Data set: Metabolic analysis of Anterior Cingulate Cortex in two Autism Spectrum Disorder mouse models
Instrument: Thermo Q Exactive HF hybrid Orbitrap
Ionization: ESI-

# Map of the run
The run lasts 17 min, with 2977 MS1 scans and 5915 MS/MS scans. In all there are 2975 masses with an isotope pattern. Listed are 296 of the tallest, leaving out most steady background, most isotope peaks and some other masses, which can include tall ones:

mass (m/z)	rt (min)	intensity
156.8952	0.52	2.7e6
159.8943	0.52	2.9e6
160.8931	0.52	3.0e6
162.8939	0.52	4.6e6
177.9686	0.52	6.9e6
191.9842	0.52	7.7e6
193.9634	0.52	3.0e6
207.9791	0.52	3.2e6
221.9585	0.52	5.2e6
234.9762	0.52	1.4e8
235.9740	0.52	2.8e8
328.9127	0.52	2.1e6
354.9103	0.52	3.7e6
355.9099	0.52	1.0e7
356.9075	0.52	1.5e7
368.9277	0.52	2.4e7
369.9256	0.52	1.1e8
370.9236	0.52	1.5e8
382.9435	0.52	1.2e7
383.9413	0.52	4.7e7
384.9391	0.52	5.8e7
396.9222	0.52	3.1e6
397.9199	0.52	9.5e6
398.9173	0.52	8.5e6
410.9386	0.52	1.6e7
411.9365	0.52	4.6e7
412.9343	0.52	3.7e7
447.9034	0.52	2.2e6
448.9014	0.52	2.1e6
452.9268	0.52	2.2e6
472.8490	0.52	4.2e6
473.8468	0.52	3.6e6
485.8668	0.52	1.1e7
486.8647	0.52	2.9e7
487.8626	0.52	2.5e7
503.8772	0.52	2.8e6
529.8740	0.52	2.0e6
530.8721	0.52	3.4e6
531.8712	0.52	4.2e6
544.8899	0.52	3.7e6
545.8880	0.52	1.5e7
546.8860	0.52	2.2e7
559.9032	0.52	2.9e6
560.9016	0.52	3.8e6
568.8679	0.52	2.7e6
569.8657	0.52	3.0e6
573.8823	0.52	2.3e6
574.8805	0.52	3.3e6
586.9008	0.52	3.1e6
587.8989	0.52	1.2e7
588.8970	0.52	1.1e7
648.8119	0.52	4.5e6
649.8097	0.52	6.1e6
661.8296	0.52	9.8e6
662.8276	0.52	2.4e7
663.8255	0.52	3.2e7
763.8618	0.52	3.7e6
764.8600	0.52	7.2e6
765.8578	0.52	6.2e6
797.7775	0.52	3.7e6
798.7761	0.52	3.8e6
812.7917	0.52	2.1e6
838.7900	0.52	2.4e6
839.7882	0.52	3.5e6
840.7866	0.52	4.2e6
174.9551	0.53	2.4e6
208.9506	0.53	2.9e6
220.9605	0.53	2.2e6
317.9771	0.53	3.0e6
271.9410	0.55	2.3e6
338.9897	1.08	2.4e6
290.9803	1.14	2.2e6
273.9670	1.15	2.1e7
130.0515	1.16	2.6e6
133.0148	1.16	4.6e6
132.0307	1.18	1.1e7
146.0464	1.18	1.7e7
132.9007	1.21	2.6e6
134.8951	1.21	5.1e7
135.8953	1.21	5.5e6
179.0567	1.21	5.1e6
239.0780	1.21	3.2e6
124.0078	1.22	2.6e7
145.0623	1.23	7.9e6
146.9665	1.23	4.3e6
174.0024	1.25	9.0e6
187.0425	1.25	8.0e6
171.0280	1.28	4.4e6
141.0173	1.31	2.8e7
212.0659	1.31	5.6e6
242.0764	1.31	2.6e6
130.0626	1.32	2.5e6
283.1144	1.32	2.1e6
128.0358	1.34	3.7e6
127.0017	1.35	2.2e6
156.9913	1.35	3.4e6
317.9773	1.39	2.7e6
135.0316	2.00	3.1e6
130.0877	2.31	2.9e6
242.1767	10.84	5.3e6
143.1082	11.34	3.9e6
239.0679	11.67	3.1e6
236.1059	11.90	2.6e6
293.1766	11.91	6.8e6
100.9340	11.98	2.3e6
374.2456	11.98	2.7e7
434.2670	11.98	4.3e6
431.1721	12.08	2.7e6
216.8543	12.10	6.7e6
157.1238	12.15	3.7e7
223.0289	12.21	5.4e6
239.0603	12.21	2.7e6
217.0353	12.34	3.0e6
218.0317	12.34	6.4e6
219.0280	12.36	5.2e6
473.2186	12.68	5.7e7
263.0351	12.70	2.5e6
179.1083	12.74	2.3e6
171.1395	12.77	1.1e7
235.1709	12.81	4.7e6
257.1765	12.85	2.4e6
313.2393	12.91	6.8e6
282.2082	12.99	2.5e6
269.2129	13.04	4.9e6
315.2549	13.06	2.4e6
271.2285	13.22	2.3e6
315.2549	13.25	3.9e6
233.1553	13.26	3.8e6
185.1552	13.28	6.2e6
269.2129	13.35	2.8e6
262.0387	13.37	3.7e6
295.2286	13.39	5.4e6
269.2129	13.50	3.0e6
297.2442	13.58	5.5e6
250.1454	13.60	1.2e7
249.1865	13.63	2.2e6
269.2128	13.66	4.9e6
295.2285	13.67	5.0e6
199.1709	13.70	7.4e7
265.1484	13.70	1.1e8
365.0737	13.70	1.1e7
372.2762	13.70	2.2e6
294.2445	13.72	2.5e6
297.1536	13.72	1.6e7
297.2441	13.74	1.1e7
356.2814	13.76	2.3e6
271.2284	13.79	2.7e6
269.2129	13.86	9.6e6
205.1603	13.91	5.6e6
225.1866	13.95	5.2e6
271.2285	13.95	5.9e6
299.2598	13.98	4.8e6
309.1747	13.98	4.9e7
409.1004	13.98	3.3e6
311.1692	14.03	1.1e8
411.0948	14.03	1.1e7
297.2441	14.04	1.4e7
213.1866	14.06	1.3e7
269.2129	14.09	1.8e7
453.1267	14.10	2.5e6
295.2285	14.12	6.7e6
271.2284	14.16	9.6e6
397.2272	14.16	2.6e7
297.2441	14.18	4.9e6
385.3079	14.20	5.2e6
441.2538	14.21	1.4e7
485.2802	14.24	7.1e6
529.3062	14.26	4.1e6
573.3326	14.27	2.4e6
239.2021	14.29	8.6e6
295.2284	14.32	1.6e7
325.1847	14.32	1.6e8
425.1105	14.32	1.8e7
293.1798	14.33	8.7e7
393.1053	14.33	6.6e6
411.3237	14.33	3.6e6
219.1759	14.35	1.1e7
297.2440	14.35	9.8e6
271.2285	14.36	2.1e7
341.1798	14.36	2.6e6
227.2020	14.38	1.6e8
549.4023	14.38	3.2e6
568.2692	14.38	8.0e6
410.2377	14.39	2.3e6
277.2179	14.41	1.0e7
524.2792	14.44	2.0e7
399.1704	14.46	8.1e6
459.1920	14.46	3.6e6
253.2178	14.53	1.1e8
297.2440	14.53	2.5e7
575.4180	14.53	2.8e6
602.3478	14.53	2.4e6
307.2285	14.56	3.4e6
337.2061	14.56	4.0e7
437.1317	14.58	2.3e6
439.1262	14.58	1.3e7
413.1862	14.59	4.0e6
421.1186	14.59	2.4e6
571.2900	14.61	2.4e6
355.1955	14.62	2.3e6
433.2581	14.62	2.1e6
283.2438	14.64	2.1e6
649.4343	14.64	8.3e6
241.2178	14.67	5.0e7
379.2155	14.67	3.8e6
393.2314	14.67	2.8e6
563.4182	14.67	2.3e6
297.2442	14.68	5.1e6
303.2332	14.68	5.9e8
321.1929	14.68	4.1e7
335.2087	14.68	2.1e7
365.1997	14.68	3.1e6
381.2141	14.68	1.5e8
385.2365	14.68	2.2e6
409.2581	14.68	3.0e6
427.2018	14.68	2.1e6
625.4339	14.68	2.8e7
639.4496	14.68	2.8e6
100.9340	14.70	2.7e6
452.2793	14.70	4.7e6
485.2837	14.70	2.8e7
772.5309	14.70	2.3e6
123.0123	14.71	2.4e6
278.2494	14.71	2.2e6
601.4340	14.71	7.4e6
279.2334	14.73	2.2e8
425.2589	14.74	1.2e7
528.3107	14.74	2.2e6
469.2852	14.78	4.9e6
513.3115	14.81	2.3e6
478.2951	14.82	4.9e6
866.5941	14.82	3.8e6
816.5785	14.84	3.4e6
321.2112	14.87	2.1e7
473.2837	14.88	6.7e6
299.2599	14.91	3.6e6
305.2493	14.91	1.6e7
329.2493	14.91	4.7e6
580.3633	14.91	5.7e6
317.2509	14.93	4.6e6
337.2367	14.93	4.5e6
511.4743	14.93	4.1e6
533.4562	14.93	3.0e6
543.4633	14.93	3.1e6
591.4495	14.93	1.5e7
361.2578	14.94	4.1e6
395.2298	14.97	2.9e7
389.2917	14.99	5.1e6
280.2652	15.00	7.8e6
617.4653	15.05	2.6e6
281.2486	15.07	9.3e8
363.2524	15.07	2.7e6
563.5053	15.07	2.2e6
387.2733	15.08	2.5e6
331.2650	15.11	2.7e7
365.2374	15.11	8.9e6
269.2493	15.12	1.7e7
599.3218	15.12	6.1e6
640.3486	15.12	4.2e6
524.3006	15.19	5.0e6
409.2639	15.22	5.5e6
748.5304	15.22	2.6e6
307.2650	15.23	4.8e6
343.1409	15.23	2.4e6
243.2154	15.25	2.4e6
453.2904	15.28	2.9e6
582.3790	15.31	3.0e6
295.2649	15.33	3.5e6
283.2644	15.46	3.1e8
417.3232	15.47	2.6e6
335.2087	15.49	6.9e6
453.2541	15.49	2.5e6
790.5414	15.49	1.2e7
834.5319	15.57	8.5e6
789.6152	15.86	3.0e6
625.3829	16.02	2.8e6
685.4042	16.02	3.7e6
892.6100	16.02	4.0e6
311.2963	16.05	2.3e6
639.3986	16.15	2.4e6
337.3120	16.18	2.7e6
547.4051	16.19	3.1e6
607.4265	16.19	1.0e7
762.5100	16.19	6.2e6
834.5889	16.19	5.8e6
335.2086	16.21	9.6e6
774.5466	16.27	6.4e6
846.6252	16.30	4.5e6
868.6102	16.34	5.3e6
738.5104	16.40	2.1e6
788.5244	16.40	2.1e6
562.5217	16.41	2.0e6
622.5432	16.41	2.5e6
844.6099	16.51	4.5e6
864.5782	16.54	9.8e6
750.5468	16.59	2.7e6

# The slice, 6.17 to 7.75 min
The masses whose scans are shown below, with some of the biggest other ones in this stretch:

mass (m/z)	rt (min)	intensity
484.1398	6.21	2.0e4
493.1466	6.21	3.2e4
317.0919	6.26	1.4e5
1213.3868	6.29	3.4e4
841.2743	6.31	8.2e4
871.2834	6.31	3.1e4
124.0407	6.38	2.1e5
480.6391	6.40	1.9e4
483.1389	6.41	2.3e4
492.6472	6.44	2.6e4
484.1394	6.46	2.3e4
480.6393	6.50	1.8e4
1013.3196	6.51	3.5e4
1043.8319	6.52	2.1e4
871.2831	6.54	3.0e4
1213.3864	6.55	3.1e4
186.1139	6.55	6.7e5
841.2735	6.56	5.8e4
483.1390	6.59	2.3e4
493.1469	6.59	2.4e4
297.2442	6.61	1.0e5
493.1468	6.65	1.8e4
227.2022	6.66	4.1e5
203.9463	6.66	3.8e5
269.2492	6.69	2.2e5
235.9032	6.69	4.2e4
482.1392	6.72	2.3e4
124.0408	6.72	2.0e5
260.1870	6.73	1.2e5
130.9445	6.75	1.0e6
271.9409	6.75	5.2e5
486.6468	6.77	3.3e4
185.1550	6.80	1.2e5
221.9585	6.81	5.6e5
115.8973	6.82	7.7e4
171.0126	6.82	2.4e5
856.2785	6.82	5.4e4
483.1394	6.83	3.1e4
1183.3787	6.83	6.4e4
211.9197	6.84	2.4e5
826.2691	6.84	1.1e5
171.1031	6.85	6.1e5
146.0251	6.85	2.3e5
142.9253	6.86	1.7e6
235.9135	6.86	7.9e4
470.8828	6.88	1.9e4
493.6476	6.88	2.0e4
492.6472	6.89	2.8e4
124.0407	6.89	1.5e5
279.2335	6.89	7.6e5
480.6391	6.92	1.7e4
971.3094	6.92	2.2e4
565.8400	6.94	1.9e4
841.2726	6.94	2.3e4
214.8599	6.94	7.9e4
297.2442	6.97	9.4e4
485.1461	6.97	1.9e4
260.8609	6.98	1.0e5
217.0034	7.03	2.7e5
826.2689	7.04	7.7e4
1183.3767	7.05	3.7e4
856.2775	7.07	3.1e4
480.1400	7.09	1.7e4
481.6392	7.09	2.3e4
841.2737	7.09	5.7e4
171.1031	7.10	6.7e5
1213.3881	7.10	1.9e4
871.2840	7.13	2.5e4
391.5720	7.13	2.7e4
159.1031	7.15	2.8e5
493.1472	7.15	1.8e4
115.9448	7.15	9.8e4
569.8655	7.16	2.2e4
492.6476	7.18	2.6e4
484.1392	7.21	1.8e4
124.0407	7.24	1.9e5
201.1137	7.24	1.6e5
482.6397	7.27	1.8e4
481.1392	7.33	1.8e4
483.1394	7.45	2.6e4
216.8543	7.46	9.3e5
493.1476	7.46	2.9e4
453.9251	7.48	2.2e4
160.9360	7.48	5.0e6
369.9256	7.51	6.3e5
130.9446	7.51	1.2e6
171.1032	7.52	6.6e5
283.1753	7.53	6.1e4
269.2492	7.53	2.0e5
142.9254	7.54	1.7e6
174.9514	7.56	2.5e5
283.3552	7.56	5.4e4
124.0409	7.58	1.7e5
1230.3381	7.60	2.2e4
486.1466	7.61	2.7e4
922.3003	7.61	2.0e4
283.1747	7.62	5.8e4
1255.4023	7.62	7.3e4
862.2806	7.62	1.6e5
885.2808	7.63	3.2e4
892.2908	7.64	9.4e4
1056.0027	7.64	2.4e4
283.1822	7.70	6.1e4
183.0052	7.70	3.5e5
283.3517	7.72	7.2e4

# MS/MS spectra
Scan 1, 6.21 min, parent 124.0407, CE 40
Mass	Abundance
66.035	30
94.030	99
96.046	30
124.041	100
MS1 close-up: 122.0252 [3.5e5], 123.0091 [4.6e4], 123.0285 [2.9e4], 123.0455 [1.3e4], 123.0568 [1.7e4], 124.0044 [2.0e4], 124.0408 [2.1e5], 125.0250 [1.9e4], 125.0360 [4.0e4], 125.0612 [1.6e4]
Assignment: The ion is C6H6NO2-. Class: Organooxygen compounds.
Peak assignments: 124.041 precursor; 96.046 C5H6NO- (CO lost); 94.030 C5H4NO- (CH2O lost); 66.035 C4H4N- (C2H2O2 lost)

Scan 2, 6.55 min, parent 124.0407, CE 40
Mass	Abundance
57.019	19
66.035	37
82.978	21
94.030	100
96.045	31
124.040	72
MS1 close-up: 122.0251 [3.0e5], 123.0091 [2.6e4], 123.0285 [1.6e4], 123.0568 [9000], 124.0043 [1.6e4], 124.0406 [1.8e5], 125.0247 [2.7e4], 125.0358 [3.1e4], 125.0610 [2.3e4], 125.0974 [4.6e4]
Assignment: The ion is C6H6NO2-. Class: Organooxygen compounds.
Peak assignments: 124.040 precursor; 96.045 C5H6NO- (CO lost); 94.030 C5H4NO- (CH2O lost); 66.035 C4H4N- (C2H2O2 lost)

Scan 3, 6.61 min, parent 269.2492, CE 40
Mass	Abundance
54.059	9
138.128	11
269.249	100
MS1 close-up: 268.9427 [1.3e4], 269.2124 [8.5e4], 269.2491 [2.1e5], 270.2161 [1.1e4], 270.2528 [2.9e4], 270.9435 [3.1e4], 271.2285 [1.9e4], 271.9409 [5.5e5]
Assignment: Best ion formula, uncertain: C17H33O2-. This scan alone may not settle the call.

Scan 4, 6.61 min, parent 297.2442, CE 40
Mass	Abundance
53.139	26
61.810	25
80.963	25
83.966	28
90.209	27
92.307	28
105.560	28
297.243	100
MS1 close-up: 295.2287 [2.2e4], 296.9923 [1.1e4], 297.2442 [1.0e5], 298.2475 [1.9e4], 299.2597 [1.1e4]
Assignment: Best ion formula, uncertain: C18H33O3-. This scan alone may not settle the call. Much of the strong signal is not assigned to this ion.

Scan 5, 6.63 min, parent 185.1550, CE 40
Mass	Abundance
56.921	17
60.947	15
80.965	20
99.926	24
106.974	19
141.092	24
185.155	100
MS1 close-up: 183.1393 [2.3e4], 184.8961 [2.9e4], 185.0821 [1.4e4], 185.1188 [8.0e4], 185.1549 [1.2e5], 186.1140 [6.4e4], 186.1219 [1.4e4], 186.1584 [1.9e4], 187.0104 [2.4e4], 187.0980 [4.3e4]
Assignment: Best ion formula, uncertain: C11H21O2-. This scan alone may not settle the call. The spectrum may be mixed.

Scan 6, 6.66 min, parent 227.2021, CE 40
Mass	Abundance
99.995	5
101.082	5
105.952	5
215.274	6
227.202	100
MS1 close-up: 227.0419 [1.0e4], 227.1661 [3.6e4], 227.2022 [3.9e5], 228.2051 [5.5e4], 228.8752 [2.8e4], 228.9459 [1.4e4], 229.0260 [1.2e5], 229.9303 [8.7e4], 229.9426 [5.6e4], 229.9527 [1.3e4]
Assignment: Best ion formula, uncertain: C14H27O2-.

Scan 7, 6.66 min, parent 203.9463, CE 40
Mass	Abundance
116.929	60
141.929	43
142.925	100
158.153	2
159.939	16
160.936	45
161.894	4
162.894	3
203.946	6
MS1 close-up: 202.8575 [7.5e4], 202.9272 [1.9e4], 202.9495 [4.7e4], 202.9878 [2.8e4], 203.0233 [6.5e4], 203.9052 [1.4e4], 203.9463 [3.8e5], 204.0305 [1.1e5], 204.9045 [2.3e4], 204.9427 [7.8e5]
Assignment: Likely inorganic or metal-containing ion.

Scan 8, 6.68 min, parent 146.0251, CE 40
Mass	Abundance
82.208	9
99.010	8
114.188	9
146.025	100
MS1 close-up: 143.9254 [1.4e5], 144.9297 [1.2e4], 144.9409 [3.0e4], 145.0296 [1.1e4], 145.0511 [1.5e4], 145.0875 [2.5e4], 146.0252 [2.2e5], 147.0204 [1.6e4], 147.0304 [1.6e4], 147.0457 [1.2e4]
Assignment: Best ion formula, uncertain: C8H4NO2-. This scan alone may not settle the call.

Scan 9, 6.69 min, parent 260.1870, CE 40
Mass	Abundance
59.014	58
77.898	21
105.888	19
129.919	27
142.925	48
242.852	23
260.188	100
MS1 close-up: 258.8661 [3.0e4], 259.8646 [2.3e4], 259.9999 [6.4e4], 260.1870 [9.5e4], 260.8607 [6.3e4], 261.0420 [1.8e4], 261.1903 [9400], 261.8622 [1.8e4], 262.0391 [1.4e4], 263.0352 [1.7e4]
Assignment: Best ion formula, uncertain: C13H26NO4-. This scan alone may not settle the call. The spectrum may be mixed.

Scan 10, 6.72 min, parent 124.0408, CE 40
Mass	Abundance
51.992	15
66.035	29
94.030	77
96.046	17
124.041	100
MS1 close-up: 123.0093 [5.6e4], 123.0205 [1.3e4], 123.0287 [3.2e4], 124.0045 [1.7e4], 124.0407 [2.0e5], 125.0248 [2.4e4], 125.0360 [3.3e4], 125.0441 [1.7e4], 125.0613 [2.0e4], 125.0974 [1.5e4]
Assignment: The ion is C6H6NO2-. Class: Organooxygen compounds.
Peak assignments: 124.041 precursor; 96.046 C5H6NO- (CO lost); 94.030 C5H4NO- (CH2O lost); 66.035 C4H4N- (C2H2O2 lost)

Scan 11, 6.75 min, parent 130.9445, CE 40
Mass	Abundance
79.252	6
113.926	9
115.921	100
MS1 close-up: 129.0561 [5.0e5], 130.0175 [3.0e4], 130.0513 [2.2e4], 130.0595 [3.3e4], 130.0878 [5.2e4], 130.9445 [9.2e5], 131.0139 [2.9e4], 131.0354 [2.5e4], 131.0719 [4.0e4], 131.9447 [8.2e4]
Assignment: Likely inorganic or metal-containing ion.

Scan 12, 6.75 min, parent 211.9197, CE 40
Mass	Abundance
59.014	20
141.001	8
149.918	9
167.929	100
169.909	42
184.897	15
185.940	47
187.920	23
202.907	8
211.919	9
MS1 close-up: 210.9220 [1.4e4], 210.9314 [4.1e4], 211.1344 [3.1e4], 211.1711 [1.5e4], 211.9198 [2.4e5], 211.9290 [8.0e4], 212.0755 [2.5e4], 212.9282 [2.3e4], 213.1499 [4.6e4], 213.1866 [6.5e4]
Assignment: Likely inorganic or metal-containing ion.

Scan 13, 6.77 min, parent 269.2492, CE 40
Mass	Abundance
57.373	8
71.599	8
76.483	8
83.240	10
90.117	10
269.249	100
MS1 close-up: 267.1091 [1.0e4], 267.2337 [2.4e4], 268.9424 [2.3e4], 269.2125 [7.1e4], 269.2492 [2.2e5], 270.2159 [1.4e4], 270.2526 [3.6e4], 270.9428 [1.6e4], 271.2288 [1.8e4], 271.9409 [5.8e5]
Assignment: Best ion formula, uncertain: C17H33O2-. This scan alone may not settle the call.

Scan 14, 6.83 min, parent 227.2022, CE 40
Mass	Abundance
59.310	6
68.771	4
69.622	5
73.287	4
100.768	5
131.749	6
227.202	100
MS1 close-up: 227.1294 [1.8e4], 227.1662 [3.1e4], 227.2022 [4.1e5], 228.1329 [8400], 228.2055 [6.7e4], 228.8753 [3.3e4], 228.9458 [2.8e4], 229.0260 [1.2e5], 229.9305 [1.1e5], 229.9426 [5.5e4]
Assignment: Best ion formula, uncertain: C14H27O2-. This scan alone may not settle the call.

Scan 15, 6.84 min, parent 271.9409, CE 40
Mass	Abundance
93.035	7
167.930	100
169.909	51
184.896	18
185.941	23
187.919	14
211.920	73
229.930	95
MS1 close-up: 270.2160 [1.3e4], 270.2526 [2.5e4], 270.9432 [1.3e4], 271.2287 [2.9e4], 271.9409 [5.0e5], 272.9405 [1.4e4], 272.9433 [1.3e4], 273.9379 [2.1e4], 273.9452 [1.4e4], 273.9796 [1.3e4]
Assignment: Likely inorganic or metal-containing ion.

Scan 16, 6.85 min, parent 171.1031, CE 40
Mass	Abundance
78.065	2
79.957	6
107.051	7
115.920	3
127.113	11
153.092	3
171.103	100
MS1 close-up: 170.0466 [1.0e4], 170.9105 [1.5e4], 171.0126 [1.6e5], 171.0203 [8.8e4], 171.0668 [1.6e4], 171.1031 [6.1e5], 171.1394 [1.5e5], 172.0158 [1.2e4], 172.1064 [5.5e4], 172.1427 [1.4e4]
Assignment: Best ion formula, uncertain: C9H15O3-.
Peak assignments: 171.103 precursor; 153.092 C9H13O2- (H2O lost); 127.113 C8H15O- (CO2 lost); 107.051 C7H7O-

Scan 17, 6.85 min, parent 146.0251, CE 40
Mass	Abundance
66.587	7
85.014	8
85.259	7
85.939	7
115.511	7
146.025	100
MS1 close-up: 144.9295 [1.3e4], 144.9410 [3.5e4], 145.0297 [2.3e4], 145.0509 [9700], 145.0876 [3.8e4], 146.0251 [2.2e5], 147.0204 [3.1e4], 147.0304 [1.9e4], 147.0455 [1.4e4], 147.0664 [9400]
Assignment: Best ion formula, uncertain: C8H4NO2-. This scan alone may not settle the call.

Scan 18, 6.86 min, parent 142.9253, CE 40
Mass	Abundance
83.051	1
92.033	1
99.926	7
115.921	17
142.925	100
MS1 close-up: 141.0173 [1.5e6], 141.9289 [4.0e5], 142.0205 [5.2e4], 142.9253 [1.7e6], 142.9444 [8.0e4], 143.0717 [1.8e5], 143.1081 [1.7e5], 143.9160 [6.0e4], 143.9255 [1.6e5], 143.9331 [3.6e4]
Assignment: Best ion formula, uncertain: C3BrN2-.

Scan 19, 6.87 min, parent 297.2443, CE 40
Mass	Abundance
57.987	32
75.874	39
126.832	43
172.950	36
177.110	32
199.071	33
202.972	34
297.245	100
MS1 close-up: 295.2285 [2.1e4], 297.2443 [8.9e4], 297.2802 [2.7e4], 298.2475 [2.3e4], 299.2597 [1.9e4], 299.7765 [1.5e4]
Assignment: Best ion formula, uncertain: C18H33O3-. Much of the strong signal is not assigned to this ion.

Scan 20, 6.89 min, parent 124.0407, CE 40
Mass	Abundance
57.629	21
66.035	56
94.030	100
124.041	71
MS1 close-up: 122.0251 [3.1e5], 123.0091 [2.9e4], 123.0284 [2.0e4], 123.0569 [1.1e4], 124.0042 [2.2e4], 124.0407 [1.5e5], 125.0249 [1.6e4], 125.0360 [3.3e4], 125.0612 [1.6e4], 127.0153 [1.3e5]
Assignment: The ion is C6H6NO2-. Class: Organooxygen compounds.
Peak assignments: 124.041 precursor; 94.030 C5H4NO- (CH2O lost); 66.035 C4H4N- (C2H2O2 lost)

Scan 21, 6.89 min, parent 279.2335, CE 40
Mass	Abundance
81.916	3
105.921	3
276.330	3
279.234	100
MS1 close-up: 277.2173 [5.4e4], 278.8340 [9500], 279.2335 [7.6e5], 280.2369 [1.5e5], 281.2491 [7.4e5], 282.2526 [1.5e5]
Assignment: Best ion formula, uncertain: C18H31O2-.

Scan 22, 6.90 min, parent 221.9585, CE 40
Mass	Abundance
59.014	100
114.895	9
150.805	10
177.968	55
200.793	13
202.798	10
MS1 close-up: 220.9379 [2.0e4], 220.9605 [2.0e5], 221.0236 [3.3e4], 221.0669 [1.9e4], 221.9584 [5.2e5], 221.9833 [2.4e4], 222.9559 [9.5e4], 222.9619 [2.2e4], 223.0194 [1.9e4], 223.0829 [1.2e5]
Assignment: Likely inorganic or metal-containing ion.

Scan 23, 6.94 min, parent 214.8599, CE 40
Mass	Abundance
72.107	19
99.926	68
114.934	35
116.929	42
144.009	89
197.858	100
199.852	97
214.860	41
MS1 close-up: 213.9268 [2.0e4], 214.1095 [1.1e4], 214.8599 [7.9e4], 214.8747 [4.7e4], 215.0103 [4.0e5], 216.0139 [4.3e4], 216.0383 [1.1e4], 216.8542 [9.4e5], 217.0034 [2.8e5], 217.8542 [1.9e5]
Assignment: Likely inorganic or metal-containing ion. The spectrum may be mixed.

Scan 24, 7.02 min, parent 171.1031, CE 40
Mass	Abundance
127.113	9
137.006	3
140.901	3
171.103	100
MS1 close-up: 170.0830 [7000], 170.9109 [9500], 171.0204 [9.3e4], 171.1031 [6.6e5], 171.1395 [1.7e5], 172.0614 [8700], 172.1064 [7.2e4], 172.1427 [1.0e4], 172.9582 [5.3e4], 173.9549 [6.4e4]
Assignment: The ion is C9H15O3-.
Peak assignments: 171.103 precursor; 127.113 C8H15O- (CO2 lost)

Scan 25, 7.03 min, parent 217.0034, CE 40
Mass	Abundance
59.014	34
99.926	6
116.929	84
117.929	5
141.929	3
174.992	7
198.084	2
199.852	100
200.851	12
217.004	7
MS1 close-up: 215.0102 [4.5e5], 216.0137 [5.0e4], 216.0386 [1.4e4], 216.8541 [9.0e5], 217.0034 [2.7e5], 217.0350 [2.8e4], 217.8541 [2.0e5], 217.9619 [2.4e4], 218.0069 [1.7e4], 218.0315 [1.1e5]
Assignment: Likely inorganic or metal-containing ion. The spectrum may be mixed.

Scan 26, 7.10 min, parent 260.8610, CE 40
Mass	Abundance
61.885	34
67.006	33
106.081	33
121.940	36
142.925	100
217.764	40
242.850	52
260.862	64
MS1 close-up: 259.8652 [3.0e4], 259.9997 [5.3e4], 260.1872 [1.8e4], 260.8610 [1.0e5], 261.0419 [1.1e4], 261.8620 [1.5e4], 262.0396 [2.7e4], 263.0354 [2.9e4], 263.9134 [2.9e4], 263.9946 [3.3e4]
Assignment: Likely inorganic or metal-containing ion.

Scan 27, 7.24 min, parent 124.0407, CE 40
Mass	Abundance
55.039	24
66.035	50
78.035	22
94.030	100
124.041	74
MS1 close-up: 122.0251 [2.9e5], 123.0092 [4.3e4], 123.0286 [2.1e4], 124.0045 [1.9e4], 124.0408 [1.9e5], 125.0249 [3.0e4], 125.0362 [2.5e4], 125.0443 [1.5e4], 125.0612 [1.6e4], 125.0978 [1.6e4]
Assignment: The ion is C6H6NO2-.
Peak assignments: 124.041 precursor; 94.030 C5H4NO- (CH2O lost); 78.035 C5H4N- (CH2O2 lost); 66.035 C4H4N- (C2H2O2 lost)

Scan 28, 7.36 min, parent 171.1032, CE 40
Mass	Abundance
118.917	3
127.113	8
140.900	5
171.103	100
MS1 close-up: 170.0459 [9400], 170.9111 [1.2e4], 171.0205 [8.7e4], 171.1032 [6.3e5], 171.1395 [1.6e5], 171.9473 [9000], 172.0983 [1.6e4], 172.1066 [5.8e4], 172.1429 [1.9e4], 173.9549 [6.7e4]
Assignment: The ion is C9H15O3-.
Peak assignments: 171.103 precursor; 127.113 C8H15O- (CO2 lost)

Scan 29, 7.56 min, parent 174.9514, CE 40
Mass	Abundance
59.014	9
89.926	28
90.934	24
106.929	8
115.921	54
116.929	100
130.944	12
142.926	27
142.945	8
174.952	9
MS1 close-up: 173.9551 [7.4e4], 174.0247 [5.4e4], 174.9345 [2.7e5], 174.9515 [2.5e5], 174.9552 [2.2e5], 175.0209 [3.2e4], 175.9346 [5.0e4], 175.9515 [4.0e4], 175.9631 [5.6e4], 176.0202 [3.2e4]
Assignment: Likely inorganic or metal-containing ion. The spectrum may be mixed.

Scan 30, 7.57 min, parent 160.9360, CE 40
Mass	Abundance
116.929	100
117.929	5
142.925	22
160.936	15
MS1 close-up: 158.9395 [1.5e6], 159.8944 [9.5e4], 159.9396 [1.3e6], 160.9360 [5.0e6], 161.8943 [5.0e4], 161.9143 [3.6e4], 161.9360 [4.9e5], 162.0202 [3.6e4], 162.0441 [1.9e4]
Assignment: Likely inorganic or metal-containing ion.

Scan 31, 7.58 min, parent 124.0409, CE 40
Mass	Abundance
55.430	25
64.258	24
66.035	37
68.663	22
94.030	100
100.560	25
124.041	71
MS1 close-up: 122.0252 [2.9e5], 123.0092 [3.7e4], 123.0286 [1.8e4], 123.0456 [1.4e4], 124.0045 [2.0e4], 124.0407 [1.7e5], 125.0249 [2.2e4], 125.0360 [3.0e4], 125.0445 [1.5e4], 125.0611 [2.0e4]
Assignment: The ion is C6H6NO2-. Class: Organooxygen compounds.
Peak assignments: 124.041 precursor; 94.030 C5H4NO- (CH2O lost); 66.035 C4H4N- (C2H2O2 lost)

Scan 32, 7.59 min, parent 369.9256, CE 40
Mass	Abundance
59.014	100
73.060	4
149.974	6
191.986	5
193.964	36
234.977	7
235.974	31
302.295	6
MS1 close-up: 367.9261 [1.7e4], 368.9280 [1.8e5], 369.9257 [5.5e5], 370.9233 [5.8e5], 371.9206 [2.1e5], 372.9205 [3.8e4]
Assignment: Likely inorganic or metal-containing ion.

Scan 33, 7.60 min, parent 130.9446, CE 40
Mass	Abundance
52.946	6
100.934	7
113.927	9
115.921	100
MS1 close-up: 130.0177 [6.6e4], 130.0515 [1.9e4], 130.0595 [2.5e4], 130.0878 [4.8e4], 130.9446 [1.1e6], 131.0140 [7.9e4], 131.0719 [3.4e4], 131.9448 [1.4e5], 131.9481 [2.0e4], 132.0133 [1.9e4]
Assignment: Likely inorganic or metal-containing ion.

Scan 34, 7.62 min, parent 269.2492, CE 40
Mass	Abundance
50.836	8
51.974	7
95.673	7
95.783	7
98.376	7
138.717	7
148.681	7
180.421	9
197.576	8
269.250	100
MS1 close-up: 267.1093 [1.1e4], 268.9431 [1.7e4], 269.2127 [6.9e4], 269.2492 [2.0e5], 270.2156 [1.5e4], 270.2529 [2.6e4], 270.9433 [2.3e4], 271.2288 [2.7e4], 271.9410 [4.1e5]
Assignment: Best ion formula, uncertain: C17H33O2-. This scan alone may not settle the call.

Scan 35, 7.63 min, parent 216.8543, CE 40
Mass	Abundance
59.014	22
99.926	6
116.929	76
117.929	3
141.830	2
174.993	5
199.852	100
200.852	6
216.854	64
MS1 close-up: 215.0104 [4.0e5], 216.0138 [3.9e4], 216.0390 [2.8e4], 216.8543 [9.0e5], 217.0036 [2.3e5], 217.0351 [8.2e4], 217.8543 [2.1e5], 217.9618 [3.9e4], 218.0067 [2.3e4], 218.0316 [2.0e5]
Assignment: Likely inorganic or metal-containing ion.

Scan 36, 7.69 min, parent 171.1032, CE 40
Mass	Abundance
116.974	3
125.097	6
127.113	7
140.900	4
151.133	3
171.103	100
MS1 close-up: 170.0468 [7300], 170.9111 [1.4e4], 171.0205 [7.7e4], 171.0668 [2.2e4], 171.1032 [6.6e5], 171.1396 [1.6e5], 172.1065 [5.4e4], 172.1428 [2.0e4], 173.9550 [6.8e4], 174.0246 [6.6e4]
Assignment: The ion is C9H15O3-.
Peak assignments: 171.103 precursor; 127.113 C8H15O- (CO2 lost); 125.097 C8H13O- (CH2O2 lost)

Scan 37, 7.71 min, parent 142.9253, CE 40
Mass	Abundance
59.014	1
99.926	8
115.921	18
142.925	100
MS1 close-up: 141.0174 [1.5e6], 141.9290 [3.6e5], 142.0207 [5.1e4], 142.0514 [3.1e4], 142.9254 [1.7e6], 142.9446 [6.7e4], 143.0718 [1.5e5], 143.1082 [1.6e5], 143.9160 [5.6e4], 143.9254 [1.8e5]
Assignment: Best ion formula, uncertain: C3BrN2-. This scan alone may not settle the call.

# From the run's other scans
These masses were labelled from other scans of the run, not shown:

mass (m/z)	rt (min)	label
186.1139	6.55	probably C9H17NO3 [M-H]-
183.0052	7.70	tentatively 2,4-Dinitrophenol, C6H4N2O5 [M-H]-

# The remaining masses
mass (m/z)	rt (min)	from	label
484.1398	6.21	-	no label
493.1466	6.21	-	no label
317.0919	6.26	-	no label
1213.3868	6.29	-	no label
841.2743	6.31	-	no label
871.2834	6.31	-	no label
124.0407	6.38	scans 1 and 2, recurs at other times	C6H6NO2- (perhaps background, or a peak's tail)
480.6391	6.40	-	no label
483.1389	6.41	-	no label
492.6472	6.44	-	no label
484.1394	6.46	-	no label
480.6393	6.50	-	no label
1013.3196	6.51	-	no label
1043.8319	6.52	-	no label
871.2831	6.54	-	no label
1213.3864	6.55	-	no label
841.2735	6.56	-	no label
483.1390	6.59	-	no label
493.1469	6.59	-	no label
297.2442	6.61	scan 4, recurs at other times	tentatively C18H33O3- (the spectrum may be mixed) (perhaps background, or a peak's tail)
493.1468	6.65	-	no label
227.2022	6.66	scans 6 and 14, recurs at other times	tentatively C14H27O2- (perhaps background, or a peak's tail)
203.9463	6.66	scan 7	probably an inorganic or metal-containing ion
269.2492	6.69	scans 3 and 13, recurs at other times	tentatively C17H33O2- (perhaps background, or a peak's tail)
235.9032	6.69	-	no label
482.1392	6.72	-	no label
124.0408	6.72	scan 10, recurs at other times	C6H6NO2- (perhaps background, or a peak's tail)
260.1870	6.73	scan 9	tentatively C13H26NO4- (the spectrum may be mixed)
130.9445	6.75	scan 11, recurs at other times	probably an inorganic or metal-containing ion (perhaps background, or a peak's tail)
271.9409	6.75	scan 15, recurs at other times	probably an inorganic or metal-containing ion (perhaps background, or a peak's tail)
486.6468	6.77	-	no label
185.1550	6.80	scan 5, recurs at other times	tentatively C11H21O2- (the spectrum may be mixed) (perhaps background, or a peak's tail)
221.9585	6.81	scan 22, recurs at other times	probably an inorganic or metal-containing ion (perhaps background, or a peak's tail)
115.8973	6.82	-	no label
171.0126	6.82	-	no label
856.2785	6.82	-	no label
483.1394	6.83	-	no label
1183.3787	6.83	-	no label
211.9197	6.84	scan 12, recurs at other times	probably an inorganic or metal-containing ion (perhaps background, or a peak's tail)
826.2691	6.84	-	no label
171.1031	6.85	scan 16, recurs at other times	tentatively C9H15O3- (perhaps background, or a peak's tail)
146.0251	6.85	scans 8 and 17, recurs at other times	tentatively C8H4NO2- (perhaps background, or a peak's tail)
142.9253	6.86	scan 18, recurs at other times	tentatively C3BrN2- (perhaps background, or a peak's tail)
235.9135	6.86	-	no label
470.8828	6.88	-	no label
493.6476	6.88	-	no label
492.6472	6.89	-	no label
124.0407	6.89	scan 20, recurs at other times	C6H6NO2- (perhaps background, or a peak's tail)
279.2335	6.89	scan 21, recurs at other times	tentatively C18H31O2- (perhaps background, or a peak's tail)
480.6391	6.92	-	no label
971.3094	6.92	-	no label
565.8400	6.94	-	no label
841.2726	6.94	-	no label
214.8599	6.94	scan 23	probably an inorganic or metal-containing ion
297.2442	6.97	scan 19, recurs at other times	tentatively C18H33O3- (the spectrum may be mixed) (perhaps background, or a peak's tail)
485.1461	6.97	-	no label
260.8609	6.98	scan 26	probably an inorganic or metal-containing ion
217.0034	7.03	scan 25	probably an inorganic or metal-containing ion
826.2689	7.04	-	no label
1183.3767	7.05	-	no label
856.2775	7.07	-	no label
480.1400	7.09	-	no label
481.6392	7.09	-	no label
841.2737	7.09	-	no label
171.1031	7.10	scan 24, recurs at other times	C9H15O3- (perhaps background, or a peak's tail)
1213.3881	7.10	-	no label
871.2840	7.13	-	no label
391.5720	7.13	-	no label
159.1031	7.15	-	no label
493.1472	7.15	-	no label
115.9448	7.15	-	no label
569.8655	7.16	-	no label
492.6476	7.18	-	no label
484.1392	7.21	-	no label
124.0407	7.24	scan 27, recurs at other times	C6H6NO2- (perhaps background, or a peak's tail)
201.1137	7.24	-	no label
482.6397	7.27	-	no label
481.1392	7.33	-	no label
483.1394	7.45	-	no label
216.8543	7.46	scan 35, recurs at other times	probably an inorganic or metal-containing ion (perhaps background, or a peak's tail)
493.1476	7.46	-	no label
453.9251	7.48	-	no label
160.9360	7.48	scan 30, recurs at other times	probably an inorganic or metal-containing ion (perhaps background, or a peak's tail)
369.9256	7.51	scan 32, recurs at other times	probably an inorganic or metal-containing ion (perhaps background, or a peak's tail)
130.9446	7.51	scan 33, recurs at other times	probably an inorganic or metal-containing ion (perhaps background, or a peak's tail)
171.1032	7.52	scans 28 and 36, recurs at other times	C9H15O3- (perhaps background, or a peak's tail)
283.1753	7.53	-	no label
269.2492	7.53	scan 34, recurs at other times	tentatively C17H33O2- (perhaps background, or a peak's tail)
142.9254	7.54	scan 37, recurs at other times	tentatively C3BrN2- (perhaps background, or a peak's tail)
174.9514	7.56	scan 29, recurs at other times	probably an inorganic or metal-containing ion (perhaps background, or a peak's tail)
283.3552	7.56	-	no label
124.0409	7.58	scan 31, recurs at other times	C6H6NO2- (perhaps background, or a peak's tail)
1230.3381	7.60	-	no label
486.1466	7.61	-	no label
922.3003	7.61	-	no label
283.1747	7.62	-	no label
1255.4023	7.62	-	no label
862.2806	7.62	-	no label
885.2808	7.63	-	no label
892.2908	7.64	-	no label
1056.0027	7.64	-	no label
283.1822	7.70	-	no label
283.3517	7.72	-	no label